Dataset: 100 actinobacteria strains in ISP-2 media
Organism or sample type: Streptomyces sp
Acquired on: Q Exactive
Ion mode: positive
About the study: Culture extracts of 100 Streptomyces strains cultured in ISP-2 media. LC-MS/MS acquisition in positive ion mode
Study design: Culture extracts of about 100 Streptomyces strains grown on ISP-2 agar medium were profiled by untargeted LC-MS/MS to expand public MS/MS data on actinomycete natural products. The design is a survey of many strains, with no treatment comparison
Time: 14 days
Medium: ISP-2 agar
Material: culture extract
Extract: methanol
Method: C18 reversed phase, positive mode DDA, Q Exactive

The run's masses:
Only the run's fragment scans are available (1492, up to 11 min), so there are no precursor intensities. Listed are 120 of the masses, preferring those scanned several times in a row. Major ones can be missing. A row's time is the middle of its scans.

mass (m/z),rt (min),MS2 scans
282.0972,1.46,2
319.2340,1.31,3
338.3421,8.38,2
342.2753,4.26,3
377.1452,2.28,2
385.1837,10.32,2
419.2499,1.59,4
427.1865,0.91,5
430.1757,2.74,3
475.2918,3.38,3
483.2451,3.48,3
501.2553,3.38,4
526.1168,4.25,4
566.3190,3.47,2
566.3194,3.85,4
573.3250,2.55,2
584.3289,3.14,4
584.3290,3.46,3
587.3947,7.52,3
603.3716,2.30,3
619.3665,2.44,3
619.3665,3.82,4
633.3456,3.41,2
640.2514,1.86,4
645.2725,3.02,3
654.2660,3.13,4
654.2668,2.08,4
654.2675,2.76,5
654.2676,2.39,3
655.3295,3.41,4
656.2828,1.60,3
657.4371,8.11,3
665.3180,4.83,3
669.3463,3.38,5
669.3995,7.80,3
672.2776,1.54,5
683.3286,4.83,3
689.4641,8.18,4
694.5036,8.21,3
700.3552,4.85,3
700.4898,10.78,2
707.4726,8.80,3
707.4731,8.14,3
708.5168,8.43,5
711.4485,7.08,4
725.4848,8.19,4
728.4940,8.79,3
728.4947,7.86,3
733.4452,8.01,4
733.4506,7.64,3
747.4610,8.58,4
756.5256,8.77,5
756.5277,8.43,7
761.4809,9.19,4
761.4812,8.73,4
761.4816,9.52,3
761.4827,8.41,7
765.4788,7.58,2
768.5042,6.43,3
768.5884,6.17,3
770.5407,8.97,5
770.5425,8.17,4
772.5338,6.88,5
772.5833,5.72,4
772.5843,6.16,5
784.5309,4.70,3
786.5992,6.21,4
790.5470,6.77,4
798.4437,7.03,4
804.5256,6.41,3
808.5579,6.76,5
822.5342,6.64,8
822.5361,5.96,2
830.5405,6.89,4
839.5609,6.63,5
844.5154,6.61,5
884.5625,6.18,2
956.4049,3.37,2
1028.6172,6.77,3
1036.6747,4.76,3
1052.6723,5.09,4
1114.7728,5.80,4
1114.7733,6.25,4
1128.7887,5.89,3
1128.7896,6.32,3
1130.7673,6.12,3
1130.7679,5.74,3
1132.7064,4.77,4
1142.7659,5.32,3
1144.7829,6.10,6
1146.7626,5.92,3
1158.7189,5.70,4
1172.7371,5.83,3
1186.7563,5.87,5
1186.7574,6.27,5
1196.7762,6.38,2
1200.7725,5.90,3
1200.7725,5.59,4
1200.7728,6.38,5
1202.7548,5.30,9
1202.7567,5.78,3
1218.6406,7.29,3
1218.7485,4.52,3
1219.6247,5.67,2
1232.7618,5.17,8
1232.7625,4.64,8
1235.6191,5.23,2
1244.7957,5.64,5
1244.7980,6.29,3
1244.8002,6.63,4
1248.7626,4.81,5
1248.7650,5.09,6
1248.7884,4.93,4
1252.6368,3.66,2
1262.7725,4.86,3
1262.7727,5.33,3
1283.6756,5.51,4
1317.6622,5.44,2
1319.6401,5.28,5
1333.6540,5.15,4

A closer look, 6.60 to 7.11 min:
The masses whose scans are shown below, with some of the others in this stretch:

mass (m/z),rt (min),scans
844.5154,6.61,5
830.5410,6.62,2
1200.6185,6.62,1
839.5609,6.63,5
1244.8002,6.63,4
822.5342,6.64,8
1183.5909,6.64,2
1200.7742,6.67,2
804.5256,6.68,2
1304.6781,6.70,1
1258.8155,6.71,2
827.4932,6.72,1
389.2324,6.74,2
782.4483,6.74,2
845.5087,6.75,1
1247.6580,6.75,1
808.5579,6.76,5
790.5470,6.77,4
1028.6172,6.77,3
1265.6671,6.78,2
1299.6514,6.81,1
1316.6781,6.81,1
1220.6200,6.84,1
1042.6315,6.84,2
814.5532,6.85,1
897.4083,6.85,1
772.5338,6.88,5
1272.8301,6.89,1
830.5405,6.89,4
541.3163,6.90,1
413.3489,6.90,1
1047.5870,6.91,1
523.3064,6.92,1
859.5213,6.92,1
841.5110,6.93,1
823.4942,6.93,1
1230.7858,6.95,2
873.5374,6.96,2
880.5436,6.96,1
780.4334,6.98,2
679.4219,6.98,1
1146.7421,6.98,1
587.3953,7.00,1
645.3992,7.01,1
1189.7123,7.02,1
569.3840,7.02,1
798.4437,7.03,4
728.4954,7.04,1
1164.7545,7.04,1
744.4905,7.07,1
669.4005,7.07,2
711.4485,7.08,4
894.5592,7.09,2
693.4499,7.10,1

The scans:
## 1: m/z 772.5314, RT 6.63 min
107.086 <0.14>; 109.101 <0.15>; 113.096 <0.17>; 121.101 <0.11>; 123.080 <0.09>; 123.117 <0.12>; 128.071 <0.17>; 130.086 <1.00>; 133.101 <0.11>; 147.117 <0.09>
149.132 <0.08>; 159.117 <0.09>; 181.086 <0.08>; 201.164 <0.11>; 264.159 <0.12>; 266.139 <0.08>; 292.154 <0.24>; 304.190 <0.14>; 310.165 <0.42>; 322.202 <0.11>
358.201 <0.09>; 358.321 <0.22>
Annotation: Low-mass fragments fit 159.117 C12H15+, 149.132 C11H17+, 147.117 C11H15+, 133.101 C10H13+, 130.086 C6H12NO2+, 128.071 C6H10NO2+, 123.117 C9H15+, 123.080 C8H11O+, 121.101 C9H13+, 113.096 C7H13O+, 109.101 C8H13+, 107.086 C8H11+.

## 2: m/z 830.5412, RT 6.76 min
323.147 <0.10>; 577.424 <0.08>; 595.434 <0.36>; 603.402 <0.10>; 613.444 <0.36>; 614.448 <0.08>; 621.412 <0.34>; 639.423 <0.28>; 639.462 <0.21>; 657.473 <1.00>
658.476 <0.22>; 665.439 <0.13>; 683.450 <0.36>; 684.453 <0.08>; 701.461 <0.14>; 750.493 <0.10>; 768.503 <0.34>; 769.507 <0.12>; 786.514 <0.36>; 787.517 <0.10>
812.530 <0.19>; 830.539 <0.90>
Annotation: Mass differences fit H2O to 812.530.

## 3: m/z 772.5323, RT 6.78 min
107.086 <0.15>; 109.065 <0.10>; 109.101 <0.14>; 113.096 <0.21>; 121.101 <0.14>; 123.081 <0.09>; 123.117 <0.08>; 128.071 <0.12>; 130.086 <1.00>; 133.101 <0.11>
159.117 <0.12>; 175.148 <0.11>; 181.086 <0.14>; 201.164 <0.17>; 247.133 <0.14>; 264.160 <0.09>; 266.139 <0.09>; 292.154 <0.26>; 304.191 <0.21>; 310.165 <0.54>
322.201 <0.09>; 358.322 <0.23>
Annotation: Low-mass fragments fit 159.117 C12H15+, 133.101 C10H13+, 130.086 C6H12NO2+, 128.071 C6H10NO2+, 123.117 C9H15+, 123.081 C8H11O+, 121.101 C9H13+, 113.096 C7H13O+, 109.101 C8H13+, 109.065 C7H9O+, 107.086 C8H11+.

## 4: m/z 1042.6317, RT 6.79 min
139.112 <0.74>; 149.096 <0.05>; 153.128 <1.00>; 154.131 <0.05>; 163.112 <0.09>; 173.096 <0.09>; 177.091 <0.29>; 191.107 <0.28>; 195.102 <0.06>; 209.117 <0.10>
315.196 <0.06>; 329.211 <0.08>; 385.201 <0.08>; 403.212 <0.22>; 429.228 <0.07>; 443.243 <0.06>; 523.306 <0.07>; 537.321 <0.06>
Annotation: [M+NH4]+ of C54H88O18; a weak lead is Elaiophylin, CCC1C(C)OC(O)(C(C)C(O)C(C)C2OC(=O)C=CC=CC(C)C(C(C)C(O)C(C)C3(O)CC(OC4CC(O)C(O)C(C)O4)C(CC)C(C)O3)OC(=O)C=CC=CC2C)CC1OC1CC(O)C(O)C(C)O1 or something close to it. Likely class: Macrolides and analogues.
Assigned peaks:
139.112 C9H15O+
149.096 C10H13O+
153.128 C10H17O+
163.112 C11H15O+
173.096 C12H13O+
177.091 C11H13O2+
191.107 C12H15O2+
195.102 C11H15O3+
209.117 C12H17O3+
315.196 C20H27O3+
329.211 C21H29O3+
385.201 C23H29O5+
403.212 C23H31O6+
429.228 C25H33O6+
443.243 C26H35O6+
Possible structures for C54H88O18 [M+NH4]+ (probability):
Elaiophylin, CCC1C(C)OC(O)(C(C)C(O)C(C)C2OC(=O)C=CC=CC(C)C(C(C)C(O)C(C)C3(O)CC(OC4CC(O)C(O)C(C)O4)C(CC)C(C)O3)OC(=O)C=CC=CC2C)CC1OC1CC(O)C(O)C(C)O1 (0.35)
CCC1C(C)OC(OC)(C(C)C(O)C(C)C2OC(=O)C=CC=CC(C)C(C(C)C(O)C(C)C3(O)CC(OC4CC(O)C(O)C(C)O4)C(C)C(C)O3)OC(=O)C=CC=CC2C)CC1OC1CC(O)C(O)C(C)O1 (in silico) (0.06)
something else (0.59)

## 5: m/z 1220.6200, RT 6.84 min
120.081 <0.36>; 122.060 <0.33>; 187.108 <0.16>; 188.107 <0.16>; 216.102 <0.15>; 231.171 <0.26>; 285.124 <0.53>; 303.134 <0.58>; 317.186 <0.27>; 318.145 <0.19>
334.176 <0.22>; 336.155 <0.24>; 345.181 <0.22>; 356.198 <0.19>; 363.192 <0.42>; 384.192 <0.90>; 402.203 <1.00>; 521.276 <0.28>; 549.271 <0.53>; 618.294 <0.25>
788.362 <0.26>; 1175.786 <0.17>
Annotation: Low-mass fragments fit 122.060 C7H8NO+, 120.081 C8H10N+. Often a marker: 120.081 (phenylalanine immonium); isomers are possible.

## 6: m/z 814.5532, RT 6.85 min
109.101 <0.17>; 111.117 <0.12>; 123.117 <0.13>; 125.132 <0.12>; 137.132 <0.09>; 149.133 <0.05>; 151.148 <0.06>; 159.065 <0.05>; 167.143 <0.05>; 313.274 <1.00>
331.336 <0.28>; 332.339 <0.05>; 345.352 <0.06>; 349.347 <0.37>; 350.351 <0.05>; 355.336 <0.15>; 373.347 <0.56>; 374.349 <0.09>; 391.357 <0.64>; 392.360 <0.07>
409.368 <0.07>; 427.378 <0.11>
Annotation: Low-mass fragments fit 151.148 C11H19+, 149.133 C11H17+, 137.132 C10H17+, 125.132 C9H17+, 123.117 C9H15+, 111.117 C8H15+, 109.101 C8H13+.

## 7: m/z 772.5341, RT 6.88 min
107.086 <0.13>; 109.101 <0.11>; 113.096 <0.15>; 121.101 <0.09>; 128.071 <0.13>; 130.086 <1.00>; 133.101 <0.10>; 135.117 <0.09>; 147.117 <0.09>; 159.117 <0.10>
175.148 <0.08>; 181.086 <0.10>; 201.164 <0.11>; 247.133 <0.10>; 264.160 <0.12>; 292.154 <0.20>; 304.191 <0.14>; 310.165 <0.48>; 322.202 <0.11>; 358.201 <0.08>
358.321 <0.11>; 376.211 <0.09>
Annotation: Low-mass fragments fit 159.117 C12H15+, 147.117 C11H15+, 135.117 C10H15+, 133.101 C10H13+, 130.086 C6H12NO2+, 128.071 C6H10NO2+, 121.101 C9H13+, 113.096 C7H13O+, 109.101 C8H13+, 107.086 C8H11+.

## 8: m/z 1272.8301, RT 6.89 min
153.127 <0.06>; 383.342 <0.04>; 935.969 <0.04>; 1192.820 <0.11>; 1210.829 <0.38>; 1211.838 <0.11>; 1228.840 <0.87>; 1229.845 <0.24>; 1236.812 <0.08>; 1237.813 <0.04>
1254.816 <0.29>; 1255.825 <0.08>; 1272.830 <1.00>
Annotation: Mass differences fit CO2 to 1228.840. Low-mass fragments fit 153.127 C10H17O+.

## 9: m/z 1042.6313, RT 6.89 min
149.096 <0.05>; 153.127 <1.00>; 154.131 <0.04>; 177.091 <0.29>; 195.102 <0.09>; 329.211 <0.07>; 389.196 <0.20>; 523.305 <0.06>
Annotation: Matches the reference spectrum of Elaiophylin. Formula C54H88O18, ion [M+NH4]+, structure CCC1C(C)OC(O)(C(C)C(O)C(C)C2OC(=O)C=CC=CC(C)C(C(C)C(O)C(C)C3(O)CC(OC4CC(O)C(O)C(C)O4)C(CC)C(C)O3)OC(=O)C=CC=CC2C)CC1OC1CC(O)C(O)C(C)O1. Regioisomers cannot be ruled out by MS2. Compound class: Phenylpropanoids and polyketides > Macrolides and analogues.
Assigned peaks:
149.096 C10H13O+
153.127 C10H17O+
177.091 C11H13O2+
195.102 C11H15O3+
329.211 C21H29O3+
389.196 C22H29O6+

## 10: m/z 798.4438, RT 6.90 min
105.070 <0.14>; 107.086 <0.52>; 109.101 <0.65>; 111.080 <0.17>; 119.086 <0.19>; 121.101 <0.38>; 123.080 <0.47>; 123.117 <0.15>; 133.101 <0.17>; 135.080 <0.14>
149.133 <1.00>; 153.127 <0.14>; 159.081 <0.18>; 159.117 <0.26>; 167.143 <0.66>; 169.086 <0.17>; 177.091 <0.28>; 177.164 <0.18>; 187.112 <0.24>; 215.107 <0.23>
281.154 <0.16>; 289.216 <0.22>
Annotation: Low-mass fragments fit 169.086 C9H13O3+, 167.143 C11H19O+, 159.117 C12H15+, 153.127 C10H17O+, 149.133 C11H17+, 135.080 C9H11O+, 133.101 C10H13+, 123.117 C9H15+, 123.080 C8H11O+, 121.101 C9H13+, 119.086 C9H11+, 111.080 C7H11O+, 109.101 C8H13+, 107.086 C8H11+, 105.070 C8H9+.

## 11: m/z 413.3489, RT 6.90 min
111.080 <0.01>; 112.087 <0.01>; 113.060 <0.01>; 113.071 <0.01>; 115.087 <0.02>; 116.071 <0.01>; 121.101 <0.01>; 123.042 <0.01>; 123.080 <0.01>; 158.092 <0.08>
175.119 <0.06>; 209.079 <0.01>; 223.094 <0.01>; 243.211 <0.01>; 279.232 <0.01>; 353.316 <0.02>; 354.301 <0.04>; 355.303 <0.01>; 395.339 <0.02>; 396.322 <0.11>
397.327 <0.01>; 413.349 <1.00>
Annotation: C22H45N4O3+; most likely C22H44N4O3 as [M+H]+. No structure assigned. Likely class: Carboxylic acids and derivatives.
Assigned peaks:
111.080 C7H11O+
112.087 C5H10N3+
113.060 C6H9O2+
113.071 C5H9N2O+
115.087 C5H11N2O+
116.071 C5H10NO2+
121.101 C9H13+
123.080 C8H11O+
158.092 C6H12N3O2+
175.119 C6H15N4O2+
279.232 C18H31O2+
353.316 C21H41N2O2+
354.301 C21H40NO3+
395.339 C22H43N4O2+
396.322 C22H42N3O3+
413.349 precursor
Possible structures for C22H44N4O3 [M+H]+ (probability):
C16:0 N-Acyl Arginine, CCCCCCCCCCCCCCCC(=O)NC(CCCN=C(N)N)C(=O)O (0.16)
something else (0.84)

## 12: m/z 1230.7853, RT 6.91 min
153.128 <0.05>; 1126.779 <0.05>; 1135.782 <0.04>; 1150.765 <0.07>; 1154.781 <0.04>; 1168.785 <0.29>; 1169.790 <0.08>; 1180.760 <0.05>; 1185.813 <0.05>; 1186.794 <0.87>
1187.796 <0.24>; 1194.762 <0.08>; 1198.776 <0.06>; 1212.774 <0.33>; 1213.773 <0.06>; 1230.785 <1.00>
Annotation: [M+H]+ of C63H111N3O20; a weak lead is Malolactomycin A, CN=C(NC)NCCCCCC=C(C)CC(C)C1OC(=O)C(C)C(O)C(C)=CCC(O)C(C)C(O)CC(O)C(C)C(O)CCC(C)C(O)CC2(O)OC(CC(OC(=O)CC(=O)O)CC(O)CC(O)CC(O)C(C)C(O)C=CC=CC1C)CC(O)C2O or something close to it.
Assigned peaks:
153.128 C10H17O+
1168.785 C62H110N3O17+
1186.794 C62H112N3O18+
1194.762 C63H108N3O18+
1212.774 C63H110N3O19+
1230.785 precursor
Possible structures for C63H111N3O20 [M+H]+ (probability):
Malolactomycin A, CN=C(NC)NCCCCCC=C(C)CC(C)C1OC(=O)C(C)C(O)C(C)=CCC(O)C(C)C(O)CC(O)C(C)C(O)CCC(C)C(O)CC2(O)OC(CC(OC(=O)CC(=O)O)CC(O)CC(O)CC(O)C(C)C(O)C=CC=CC1C)CC(O)C2O (0.28)
Malolactomycin B, CN=C(NC)NCCCCCC=C(C)CC(C)C1OC(=O)C(C)C(O)C(C)=CCC(O)C(C)C(O)CC(O)C(C)C(O)CCC(C)C(O)CC2(O)OC(CC(O)CC(OC(=O)CC(=O)O)CC(O)CC(O)C(C)C(O)C=CC=CC1C)CC(O)C2O (0.11)
CN=C(NC)NCCCCC=C(C)CC(C)C1OC(=O)C(C)C(O)C(C)=CCC(O)C(C)C(O)CC(O)C(C)C(O)CCCC(C)C(O)CC2(O)OC(CC(OC(=O)CC(=O)O)CC(O)CC(O)CC(O)C(C)C(O)C=CC=CC1C)CC(O)C2O (0.06)
Antibiotic RK 634, CN=C(NC)NCCCCCC=C(C)CC(C)C1OC(=O)C(C)C(O)C(C)=CCC(O)C(C)C(O)CC(O)C(C)C(O)CCC(C)C(O)CC2OC(CC(OC(=O)CC(=O)O)CC(O)CC(O)C(O)C(C)C(O)C(O)C=CC=CC1C)CC(O)C2O (0.03)
something else (0.52)

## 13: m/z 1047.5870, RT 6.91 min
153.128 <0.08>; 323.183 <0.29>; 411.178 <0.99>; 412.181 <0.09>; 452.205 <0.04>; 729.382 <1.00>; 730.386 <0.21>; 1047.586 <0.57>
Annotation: Comes out with scan 9, and together they fit one molecule, C54H88O18, as [M+NH4]+ there and [M+Na]+ here. [M+Na]+ of Elaiophylin (C54H88O18); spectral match. CCC1C(C)OC(O)(C(C)C(O)C(C)C2OC(=O)C=CC=CC(C)C(C(C)C(O)C(C)C3(O)CC(OC4CC(O)C(O)C(C)O4)C(CC)C(C)O3)OC(=O)C=CC=CC2C)CC1OC1CC(O)C(O)C(C)O1 No standard was run, so an isomer is possible. Compound class: Phenylpropanoids and polyketides / Macrolides and analogues.
Assigned peaks:
323.183 C16H28NaO5+
411.178 C22H28NaO6+
729.382 C38H58NaO12+
1047.586 precursor

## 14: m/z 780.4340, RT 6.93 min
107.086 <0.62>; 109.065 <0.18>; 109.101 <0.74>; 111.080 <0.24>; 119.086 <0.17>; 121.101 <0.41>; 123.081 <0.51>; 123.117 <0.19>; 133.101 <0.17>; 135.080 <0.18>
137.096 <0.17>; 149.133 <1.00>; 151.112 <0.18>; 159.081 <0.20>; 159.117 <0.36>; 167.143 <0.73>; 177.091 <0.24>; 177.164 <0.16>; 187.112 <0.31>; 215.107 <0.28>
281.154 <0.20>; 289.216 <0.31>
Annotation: Low-mass fragments fit 167.143 C11H19O+, 159.117 C12H15+, 151.112 C10H15O+, 149.133 C11H17+, 137.096 C9H13O+, 135.080 C9H11O+, 133.101 C10H13+, 123.117 C9H15+, 123.081 C8H11O+, 121.101 C9H13+, 119.086 C9H11+, 111.080 C7H11O+, 109.101 C8H13+, 109.065 C7H9O+, 107.086 C8H11+.

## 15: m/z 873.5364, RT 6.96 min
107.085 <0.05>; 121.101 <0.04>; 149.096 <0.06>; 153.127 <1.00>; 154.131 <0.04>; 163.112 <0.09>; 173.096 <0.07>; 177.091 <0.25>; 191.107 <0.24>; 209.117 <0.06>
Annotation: Low-mass fragments fit 163.112 C11H15O+, 153.127 C10H17O+, 149.096 C10H13O+.

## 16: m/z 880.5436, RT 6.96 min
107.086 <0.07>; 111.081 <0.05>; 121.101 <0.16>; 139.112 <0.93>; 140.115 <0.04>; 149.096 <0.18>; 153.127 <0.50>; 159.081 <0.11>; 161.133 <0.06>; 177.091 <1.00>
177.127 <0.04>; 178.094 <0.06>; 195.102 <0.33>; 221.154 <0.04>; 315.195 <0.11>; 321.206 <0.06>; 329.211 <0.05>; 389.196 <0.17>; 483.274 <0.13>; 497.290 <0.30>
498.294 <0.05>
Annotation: Low-mass fragments fit 161.133 C12H17+, 153.127 C10H17O+, 149.096 C10H13O+, 139.112 C9H15O+, 121.101 C9H13+, 107.086 C8H11+.

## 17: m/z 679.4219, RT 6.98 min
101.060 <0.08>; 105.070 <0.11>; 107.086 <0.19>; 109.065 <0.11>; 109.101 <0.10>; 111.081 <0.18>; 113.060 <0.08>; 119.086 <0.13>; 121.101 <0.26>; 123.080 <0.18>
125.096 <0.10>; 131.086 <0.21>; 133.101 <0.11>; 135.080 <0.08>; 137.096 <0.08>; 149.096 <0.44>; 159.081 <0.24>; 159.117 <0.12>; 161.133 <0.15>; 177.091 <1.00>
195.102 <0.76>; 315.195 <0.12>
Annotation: Low-mass fragments fit 161.133 C12H17+, 159.117 C12H15+, 149.096 C10H13O+, 137.096 C9H13O+, 135.080 C9H11O+, 133.101 C10H13+, 131.086 C10H11+, 125.096 C8H13O+, 123.080 C8H11O+, 121.101 C9H13+, 119.086 C9H11+, 113.060 C6H9O2+, 111.081 C7H11O+, 109.101 C8H13+, 109.065 C7H9O+, 107.086 C8H11+, 105.070 C8H9+, 101.060 C5H9O2+. Tentative formulas, best first: C41H59O8+, score 0.35.

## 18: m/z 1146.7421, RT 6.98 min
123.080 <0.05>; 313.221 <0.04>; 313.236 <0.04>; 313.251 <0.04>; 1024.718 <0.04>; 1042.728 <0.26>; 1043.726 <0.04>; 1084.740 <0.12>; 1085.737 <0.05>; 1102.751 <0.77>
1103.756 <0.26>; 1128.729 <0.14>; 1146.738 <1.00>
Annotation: Mass differences fit CO2 to 1102.751. Low-mass fragments fit 123.080 C8H11O+.

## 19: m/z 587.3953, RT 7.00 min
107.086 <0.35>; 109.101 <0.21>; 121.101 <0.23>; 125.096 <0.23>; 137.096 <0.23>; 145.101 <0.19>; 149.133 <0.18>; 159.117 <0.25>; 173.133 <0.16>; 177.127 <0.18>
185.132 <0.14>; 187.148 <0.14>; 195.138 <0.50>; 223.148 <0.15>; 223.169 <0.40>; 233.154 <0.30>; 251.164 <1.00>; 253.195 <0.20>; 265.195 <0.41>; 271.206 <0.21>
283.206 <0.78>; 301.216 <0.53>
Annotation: Ion formula probably C35H55O7+.
Assigned peaks:
107.086 C8H11+
109.101 C8H13+
121.101 C9H13+
125.096 C8H13O+
137.096 C9H13O+
145.101 C11H13+
149.133 C11H17+
159.117 C12H15+
173.133 C13H17+
177.127 C12H17O+
185.132 C14H17+
187.148 C14H19+
195.138 C12H19O2+
223.148 C17H19+
223.169 C14H23O2+
233.154 C15H21O2+
251.164 C15H23O3+
253.195 C19H25+
265.195 C20H25+
271.206 C19H27O+
283.206 C20H27O+
301.216 C20H29O2+

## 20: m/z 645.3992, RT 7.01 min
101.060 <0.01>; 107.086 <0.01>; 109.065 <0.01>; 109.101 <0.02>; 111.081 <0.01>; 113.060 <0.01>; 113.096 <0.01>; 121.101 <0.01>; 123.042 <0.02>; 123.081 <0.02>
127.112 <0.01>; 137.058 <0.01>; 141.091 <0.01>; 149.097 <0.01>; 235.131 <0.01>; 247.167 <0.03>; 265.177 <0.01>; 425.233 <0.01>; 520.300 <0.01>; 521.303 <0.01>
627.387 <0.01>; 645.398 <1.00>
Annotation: Low-mass fragments fit 141.091 C8H13O2+, 127.112 C8H15O+, 123.081 C8H11O+, 121.101 C9H13+, 113.096 C7H13O+, 113.060 C6H9O2+, 111.081 C7H11O+, 109.101 C8H13+, 109.065 C7H9O+, 107.086 C8H11+, 101.060 C5H9O2+. Tentative formulas, best first: C35H58NaO9+, score 0.23.

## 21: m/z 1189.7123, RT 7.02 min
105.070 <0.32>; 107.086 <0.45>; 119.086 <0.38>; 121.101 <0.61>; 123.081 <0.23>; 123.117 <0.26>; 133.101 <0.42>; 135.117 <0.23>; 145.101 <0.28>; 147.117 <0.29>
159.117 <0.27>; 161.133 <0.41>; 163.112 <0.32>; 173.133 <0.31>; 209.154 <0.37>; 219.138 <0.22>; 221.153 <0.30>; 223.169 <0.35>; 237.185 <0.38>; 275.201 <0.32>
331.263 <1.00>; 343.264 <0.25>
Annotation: Low-mass fragments fit 173.133 C13H17+, 163.112 C11H15O+, 161.133 C12H17+, 159.117 C12H15+, 147.117 C11H15+, 145.101 C11H13+, 135.117 C10H15+, 133.101 C10H13+, 123.117 C9H15+, 123.081 C8H11O+, 121.101 C9H13+, 119.086 C9H11+, 107.086 C8H11+, 105.070 C8H9+.

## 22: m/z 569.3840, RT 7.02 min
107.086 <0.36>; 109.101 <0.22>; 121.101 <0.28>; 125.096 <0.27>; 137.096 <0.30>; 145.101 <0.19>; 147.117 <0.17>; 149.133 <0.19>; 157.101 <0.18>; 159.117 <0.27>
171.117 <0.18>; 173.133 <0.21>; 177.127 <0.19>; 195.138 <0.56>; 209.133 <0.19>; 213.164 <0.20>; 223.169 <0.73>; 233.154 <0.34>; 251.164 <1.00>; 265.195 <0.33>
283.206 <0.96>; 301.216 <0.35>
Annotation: Ion formula probably C35H53O6+.
Assigned peaks:
107.086 C8H11+
109.101 C8H13+
121.101 C9H13+
125.096 C8H13O+
137.096 C9H13O+
145.101 C11H13+
147.117 C11H15+
149.133 C11H17+
157.101 C12H13+
159.117 C12H15+
171.117 C13H15+
173.133 C13H17+
177.127 C12H17O+
195.138 C12H19O2+
209.133 C16H17+
213.164 C16H21+
223.169 C14H23O2+
233.154 C15H21O2+
251.164 C15H23O3+
265.195 C20H25+
283.206 C20H27O+
301.216 C20H29O2+

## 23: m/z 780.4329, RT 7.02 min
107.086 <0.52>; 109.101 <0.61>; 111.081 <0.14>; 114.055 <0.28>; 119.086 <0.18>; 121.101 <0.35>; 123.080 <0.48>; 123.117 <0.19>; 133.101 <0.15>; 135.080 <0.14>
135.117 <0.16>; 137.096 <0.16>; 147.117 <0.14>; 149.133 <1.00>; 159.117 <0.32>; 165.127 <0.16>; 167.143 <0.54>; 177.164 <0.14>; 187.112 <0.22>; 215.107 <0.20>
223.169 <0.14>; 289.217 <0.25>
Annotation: Low-mass fragments fit 167.143 C11H19O+, 165.127 C11H17O+, 159.117 C12H15+, 149.133 C11H17+, 147.117 C11H15+, 137.096 C9H13O+, 135.117 C10H15+, 135.080 C9H11O+, 133.101 C10H13+, 123.117 C9H15+, 123.080 C8H11O+, 121.101 C9H13+, 119.086 C9H11+, 114.055 C5H8NO2+, 111.081 C7H11O+, 109.101 C8H13+, 107.086 C8H11+.

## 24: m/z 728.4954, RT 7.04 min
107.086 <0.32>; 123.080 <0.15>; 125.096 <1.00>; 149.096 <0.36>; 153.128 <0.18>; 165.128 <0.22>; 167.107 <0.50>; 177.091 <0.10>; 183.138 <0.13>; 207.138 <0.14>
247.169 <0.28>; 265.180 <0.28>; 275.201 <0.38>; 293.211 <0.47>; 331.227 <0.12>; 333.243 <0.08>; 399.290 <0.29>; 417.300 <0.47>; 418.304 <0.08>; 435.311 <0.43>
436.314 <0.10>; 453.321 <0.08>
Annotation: C39H70NO11+; most likely C39H66O11 as [M+NH4]+. No structure assigned.
Assigned peaks:
107.086 C8H11+
123.080 C8H11O+
125.096 C8H13O+
149.096 C10H13O+
153.128 C10H17O+
165.128 C11H17O+
167.107 C10H15O2+
177.091 C11H13O2+
183.138 C11H19O2+
207.138 C13H19O2+
247.169 C16H23O2+
265.180 C16H25O3+
275.201 C18H27O2+
293.211 C18H29O3+
331.227 C21H31O3+
333.243 C21H33O3+
399.290 C26H39O3+
417.300 C26H41O4+
435.311 C26H43O5+
453.321 C26H45O6+
Possible structures for C39H66O11 [M+NH4]+ (probability):
O-Demethylabierixin, CC(=CC(C)C(=O)O)CCC(O)CC1CC(O)C(C)C2(O1)OC(C)(C1CCC(C)(C3OC(C4OC(O)(CO)C(C)CC4C)CC3C)O1)CC2C (0.16)
CC1CC(C)C(O)(CO)OC1C1CC(C)C(C2(C)CCC(C3(C)CC(C)C4(OC(CC5CCC(C)C(C(C)C(=O)O)O5)CC(O)C4C)O3)O2)O1 (in silico) (0.05)
something else (0.79)

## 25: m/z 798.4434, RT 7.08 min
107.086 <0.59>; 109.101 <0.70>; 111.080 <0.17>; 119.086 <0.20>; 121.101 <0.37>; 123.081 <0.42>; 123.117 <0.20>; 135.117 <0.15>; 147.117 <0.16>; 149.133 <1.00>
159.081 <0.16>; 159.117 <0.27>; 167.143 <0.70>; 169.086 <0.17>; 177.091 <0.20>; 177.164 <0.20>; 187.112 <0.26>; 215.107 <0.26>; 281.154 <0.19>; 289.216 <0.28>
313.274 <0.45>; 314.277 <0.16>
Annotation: Low-mass fragments fit 167.143 C11H19O+, 159.117 C12H15+, 149.133 C11H17+, 147.117 C11H15+, 135.117 C10H15+, 123.117 C9H15+, 123.081 C8H11O+, 121.101 C9H13+, 119.086 C9H11+, 111.080 C7H11O+, 109.101 C8H13+, 107.086 C8H11+.

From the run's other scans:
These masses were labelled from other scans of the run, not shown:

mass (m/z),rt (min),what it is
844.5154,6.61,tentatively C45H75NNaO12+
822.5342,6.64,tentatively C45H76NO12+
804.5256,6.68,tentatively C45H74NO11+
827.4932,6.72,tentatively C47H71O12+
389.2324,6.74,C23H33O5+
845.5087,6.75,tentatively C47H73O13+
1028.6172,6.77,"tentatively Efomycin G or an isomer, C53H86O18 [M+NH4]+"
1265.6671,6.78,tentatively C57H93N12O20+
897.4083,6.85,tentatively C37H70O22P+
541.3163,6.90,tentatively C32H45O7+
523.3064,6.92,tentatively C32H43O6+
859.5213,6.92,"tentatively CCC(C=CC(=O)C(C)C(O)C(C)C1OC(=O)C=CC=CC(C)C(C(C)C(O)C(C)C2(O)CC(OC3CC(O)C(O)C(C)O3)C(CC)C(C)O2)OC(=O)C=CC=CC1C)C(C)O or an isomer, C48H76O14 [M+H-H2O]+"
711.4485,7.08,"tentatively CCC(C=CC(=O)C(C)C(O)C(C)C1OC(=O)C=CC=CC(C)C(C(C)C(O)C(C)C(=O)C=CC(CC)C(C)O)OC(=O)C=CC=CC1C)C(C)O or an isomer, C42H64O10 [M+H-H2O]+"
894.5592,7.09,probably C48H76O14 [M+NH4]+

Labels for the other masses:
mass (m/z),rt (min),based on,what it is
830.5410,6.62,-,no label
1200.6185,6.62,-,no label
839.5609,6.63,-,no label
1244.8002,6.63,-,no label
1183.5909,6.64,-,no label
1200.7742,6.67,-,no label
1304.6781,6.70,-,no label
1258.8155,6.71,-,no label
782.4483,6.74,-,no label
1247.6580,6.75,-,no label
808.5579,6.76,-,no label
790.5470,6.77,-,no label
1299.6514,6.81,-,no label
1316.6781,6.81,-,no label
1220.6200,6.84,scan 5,no label
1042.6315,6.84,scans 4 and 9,"putatively Elaiophylin, C54H88O18 [M+NH4]+"
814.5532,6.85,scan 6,no label
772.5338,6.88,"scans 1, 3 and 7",no label
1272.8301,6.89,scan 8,no label
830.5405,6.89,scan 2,no label
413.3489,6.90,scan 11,probably C22H44N4O3 [M+H]+
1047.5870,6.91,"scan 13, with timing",probably [M+Na]+ of the molecule that gives 1042.6315 (putatively Elaiophylin)
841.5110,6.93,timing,probably [M+H-2H2O]+ of the molecule that gives 859.5213 (C48H76O14)
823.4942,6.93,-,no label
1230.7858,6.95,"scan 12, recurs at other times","tentatively Malolactomycin A or an isomer, C63H111N3O20 [M+H]+ (perhaps background, or a peak's tail)"
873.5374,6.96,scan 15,no label
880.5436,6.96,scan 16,no label
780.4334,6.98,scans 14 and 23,no label
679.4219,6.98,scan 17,no label
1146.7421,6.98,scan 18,no label
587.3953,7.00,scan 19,tentatively C35H55O7+
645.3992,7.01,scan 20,no label
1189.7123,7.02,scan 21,no label
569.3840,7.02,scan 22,tentatively C35H53O6+
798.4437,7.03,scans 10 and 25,no label
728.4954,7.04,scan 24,probably C39H66O11 [M+NH4]+
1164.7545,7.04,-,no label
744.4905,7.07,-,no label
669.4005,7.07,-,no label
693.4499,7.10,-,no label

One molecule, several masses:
- At 6.84 min, 2 masses probably come from one molecule, putatively Elaiophylin (C54H88O18): 1042.6315 [M+NH4]+ and 1047.5870 [M+Na]+.
- At 6.92 min, 2 masses probably come from one molecule, tentatively CCC(C=CC(=O)C(C)C(O)C(C)C1OC(=O)C=CC=CC(C)C(C(C)C(O)C(C)C2(O)CC(OC3CC(O)C(O)C(C)O3)C(CC)C(C)O2)OC(=O)C=CC=CC1C)C(C)O or an isomer (C48H76O14): 859.5213 [M+H-H2O]+ and 841.5110 [M+H-2H2O]+.